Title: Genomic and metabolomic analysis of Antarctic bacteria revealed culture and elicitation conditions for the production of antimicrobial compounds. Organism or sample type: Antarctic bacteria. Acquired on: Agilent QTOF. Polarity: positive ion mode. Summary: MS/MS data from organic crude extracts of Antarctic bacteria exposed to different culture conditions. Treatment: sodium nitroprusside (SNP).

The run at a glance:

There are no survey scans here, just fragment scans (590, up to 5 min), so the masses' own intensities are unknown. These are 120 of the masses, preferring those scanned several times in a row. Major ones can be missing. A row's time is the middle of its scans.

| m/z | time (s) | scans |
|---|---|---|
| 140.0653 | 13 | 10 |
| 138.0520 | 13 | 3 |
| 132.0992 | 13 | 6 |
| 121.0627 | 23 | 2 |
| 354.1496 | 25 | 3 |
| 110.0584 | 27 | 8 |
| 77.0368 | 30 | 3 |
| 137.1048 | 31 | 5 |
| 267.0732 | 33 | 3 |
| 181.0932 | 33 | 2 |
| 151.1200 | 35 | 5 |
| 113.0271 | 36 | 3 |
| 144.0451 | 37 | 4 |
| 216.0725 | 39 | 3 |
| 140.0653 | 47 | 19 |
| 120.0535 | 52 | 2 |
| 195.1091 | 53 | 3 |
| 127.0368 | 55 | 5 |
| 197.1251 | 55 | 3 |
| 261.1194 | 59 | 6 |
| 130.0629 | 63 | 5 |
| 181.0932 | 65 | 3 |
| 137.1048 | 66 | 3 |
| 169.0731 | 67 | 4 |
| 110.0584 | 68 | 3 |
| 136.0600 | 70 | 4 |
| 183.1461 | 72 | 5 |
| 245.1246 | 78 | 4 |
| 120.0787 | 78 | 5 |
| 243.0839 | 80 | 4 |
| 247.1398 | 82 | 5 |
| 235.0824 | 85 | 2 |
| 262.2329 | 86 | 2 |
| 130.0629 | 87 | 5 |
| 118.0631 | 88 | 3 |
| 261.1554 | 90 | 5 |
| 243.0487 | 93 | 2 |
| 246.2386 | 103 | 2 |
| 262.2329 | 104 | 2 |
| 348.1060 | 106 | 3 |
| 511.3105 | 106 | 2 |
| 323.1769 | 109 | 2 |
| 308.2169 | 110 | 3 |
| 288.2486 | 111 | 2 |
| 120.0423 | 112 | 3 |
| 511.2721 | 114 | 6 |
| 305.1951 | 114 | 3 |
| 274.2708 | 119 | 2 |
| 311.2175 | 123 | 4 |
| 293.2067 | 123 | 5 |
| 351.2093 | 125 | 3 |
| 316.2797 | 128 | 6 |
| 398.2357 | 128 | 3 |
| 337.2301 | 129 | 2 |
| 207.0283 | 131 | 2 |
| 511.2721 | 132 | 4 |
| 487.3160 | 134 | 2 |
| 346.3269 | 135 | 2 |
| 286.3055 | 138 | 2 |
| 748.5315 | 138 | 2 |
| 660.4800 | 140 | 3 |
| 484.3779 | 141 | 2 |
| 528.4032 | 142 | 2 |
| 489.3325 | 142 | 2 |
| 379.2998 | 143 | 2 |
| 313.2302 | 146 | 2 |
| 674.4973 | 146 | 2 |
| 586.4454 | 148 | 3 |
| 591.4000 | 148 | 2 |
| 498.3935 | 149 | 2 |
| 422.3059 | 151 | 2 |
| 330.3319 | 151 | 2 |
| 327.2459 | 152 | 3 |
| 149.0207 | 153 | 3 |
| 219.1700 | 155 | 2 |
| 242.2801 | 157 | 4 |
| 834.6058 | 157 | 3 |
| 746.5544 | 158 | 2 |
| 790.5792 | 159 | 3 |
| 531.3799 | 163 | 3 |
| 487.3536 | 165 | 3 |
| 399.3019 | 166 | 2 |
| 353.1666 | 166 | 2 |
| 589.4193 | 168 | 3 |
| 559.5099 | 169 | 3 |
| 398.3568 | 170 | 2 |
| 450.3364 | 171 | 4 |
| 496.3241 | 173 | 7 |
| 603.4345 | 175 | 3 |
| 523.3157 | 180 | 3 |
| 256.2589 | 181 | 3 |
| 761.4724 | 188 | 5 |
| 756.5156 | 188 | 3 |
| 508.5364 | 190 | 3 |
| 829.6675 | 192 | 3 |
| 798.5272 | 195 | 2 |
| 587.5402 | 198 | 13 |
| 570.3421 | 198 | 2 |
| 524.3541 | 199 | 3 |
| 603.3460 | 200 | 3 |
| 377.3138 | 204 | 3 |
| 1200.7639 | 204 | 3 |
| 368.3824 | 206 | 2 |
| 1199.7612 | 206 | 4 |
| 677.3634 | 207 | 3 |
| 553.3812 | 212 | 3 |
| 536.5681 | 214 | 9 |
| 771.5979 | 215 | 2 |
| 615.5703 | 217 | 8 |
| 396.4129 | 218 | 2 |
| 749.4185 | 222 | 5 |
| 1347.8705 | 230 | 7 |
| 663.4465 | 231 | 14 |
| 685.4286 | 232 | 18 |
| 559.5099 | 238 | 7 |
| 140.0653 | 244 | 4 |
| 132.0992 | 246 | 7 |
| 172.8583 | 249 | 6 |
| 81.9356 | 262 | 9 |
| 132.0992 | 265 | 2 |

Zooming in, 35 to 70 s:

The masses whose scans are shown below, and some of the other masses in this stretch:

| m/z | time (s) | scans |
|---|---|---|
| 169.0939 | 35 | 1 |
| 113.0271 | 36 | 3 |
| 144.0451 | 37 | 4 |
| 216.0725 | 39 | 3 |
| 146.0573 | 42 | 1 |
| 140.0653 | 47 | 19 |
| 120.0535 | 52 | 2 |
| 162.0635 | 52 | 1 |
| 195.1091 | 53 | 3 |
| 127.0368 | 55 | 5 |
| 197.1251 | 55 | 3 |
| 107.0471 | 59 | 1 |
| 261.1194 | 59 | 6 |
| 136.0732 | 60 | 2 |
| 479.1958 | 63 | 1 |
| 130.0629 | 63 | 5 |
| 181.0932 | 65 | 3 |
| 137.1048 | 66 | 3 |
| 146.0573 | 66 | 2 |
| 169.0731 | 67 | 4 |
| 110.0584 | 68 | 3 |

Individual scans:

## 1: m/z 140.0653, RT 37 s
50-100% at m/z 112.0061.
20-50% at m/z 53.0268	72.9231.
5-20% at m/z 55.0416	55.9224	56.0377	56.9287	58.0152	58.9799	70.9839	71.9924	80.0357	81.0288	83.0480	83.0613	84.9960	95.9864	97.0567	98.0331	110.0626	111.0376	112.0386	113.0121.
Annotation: Unassigned.

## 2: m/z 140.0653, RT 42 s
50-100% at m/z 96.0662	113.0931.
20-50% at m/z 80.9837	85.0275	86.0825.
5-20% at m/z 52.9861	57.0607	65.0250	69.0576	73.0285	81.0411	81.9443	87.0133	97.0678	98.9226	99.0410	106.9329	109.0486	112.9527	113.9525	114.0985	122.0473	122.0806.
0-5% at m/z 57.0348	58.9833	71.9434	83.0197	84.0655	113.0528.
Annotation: No confident match or formula.

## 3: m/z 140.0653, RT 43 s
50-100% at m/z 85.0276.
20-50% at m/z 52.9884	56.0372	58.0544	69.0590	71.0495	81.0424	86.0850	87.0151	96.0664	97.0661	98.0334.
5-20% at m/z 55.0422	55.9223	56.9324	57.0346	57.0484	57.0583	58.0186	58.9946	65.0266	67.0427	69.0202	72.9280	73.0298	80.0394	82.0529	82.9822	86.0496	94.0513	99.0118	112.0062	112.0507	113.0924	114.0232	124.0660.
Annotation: Not annotated.

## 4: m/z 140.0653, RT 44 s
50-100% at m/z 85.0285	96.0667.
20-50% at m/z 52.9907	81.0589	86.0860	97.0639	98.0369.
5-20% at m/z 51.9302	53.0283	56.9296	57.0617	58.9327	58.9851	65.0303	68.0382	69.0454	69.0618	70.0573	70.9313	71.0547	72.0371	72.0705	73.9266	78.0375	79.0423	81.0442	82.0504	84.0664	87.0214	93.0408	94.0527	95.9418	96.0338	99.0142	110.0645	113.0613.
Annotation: Unassigned.

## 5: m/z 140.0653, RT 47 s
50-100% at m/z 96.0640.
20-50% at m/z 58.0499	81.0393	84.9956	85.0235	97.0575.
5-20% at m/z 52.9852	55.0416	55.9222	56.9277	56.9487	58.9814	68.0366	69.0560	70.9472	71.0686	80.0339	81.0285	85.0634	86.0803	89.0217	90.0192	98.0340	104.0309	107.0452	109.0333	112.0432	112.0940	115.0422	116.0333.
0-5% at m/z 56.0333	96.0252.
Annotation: Unknown.

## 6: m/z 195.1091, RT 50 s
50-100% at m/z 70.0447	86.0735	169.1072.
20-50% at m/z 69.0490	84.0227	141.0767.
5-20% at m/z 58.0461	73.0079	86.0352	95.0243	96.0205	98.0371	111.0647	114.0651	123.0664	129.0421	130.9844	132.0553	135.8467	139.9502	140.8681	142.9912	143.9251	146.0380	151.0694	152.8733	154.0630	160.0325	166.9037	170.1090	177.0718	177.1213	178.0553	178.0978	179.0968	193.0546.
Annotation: Losses from the precursor: 3 H2O to 141.0767.

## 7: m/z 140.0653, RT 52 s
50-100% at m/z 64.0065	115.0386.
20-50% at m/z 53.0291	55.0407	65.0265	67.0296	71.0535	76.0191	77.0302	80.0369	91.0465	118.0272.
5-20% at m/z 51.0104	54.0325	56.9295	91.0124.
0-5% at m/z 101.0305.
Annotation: No confident match or formula.

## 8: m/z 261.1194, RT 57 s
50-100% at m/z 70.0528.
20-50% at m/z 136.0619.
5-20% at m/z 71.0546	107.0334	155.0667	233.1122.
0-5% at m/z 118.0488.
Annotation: [M+H]+ of C14H16N2O3; a weak lead is cyclo(tyrosyl-prolyl), O=C1NC(Cc2ccc(O)cc2)C(=O)N2CCCC12 or something close to it. A better scan would help confirm this.
Peaks: 118.0488 C4H8NO3+

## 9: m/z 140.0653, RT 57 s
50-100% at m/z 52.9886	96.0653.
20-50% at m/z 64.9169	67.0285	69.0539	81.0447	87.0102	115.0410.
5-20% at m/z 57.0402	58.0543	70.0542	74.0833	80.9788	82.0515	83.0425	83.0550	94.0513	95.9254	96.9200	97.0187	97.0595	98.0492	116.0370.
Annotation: Losses from the precursor: HNCO to 97.0595.

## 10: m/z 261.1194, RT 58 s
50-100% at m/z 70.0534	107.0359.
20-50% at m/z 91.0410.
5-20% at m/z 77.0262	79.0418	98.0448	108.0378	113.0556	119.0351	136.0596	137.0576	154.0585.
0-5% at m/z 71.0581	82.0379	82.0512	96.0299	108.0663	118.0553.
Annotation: [M+H]+ of C14H16N2O3; a weak lead is cyclo(tyrosyl-prolyl), O=C1NC(Cc2ccc(O)cc2)C(=O)N2CCCC12 or something close to it. A better scan would help confirm this.
Chance of each structure for C14H16N2O3 [M+H]+: cyclo(tyrosyl-prolyl), O=C1NC(Cc2ccc(O)cc2)C(=O)N2CCCC12: 0.41; something else: 0.59
Peaks: 108.0663 C3H10NO3+; 137.0576 C8H9O2+

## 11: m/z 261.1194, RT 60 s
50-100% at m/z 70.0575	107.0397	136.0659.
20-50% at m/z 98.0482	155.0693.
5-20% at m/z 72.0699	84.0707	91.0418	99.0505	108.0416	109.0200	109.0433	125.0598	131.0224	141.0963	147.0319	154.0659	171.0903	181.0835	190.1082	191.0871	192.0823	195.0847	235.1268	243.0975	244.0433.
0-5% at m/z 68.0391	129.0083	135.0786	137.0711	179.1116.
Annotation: Ion formula C14H17N2O3+; adduct and structure open. A better scan would help confirm this. Much of the strong signal is not assigned to this ion.

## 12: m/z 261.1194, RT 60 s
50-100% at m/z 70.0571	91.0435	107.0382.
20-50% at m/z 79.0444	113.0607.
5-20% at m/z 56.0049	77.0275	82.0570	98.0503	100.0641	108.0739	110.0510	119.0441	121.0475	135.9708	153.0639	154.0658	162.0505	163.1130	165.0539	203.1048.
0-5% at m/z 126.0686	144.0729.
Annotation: Best ion formula, uncertain: C14H17N2O3+. A better scan would help confirm this. Much of the strong signal is not assigned to this ion.

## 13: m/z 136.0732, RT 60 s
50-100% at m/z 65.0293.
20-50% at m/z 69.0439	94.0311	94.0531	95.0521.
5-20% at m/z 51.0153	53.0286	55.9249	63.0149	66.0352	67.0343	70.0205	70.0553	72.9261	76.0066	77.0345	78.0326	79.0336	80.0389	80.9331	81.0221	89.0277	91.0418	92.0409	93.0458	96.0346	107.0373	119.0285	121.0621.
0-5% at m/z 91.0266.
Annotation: Ion formula C6H11NNaO+; adduct and structure open. Another ion of the same compound would help confirm this. Much of the strong signal is not assigned to this ion.

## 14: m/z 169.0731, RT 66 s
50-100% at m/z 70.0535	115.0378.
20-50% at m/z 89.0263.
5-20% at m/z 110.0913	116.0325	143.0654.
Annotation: Likely formula C9H10N2 ([M+Na]+, ion C9H10N2Na+). Another ion of the same compound would help confirm this.

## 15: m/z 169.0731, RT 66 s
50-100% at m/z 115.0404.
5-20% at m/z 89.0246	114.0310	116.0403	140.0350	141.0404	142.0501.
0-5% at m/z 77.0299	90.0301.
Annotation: Likely formula C9H10N2 ([M+Na]+, ion C9H10N2Na+). Another ion of the same compound would help confirm this.
Peaks: 114.0310 C6H5NNa+ (C3H5N lost); 141.0404 C7H6N2Na+ (C2H4 lost)

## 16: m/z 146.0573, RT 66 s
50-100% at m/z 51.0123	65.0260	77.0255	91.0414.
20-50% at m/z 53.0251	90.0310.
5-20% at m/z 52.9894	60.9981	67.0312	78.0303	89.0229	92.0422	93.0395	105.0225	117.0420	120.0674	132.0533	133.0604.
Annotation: Likely formula C7H9NO ([M+Na]+, ion C7H9NNaO+). A better scan would help confirm this.
Chance of each structure for C7H9NO [M+Na]+: 2-Acetyl-1-methylpyrrole, CC(=O)c1cccn1C: 0.07; o-Anisidine, COc1ccccc1N: 0.04; 4-Ethyl-1H-pyrrole-2-carbaldehyde, CCc1c[nH]c(C=O)c1: 0.03; something else: 0.86
Peaks: 90.0310 C4H5NNa+ (C3H4O lost)

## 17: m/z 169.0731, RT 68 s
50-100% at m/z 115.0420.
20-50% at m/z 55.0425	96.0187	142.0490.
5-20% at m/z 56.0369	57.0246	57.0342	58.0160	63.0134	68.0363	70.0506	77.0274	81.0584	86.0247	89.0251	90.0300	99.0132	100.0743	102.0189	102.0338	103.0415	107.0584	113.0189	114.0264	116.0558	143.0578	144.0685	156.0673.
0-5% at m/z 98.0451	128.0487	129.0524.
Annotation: [M+Na]+ of C9H10N2; best candidate, uncertain: Dimethylbenzimidazole, Cc1cc2nc[nH]c2cc1C. Another ion of the same compound would help confirm this.
Peaks: 90.0300 C4H5NNa+ (C5H5N lost); 102.0338 C7H4N+ (C2H6NNa lost); 128.0487 C9H6N+; 143.0578 C7H8N2Na+ (C2H2 lost)

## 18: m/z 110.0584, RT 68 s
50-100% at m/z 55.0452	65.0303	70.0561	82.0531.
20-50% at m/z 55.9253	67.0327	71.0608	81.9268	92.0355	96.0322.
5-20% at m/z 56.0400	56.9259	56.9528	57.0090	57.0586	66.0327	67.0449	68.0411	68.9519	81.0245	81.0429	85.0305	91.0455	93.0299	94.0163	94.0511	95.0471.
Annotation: Ion formula C6H8NO+; adduct and structure open. A better scan would help confirm this. Much of the strong signal is not assigned to this ion.

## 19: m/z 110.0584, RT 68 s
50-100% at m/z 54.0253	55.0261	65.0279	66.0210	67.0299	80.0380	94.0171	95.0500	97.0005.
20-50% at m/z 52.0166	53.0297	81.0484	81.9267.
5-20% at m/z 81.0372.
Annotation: Ion formula C6H8NO+; adduct and structure open. A better scan would help confirm this. Much of the strong signal is not assigned to this ion.

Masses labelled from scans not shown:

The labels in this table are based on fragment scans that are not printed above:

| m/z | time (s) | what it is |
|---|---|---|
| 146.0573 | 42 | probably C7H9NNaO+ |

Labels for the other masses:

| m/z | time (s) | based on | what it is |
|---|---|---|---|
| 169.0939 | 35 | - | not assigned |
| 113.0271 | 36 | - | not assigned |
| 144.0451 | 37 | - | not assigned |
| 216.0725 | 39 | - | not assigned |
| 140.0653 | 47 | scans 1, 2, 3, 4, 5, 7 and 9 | not assigned |
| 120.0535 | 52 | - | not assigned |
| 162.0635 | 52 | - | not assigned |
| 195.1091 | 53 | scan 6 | not assigned |
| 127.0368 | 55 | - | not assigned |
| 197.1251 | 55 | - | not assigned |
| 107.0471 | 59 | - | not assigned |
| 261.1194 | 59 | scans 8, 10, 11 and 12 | tentatively cyclo(tyrosyl-prolyl) or an isomer, C14H16N2O3 [M+H]+ |
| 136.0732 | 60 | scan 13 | probably C6H11NNaO+ (the spectrum may be mixed) |
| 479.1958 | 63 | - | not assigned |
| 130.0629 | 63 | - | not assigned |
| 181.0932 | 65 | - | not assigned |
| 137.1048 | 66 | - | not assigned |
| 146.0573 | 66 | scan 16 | probably C7H9NO [M+Na]+ |
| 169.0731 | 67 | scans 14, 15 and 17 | tentatively Dimethylbenzimidazole, C9H10N2 [M+Na]+ |
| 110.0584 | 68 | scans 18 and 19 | probably C6H8NO+ (the spectrum may be mixed) |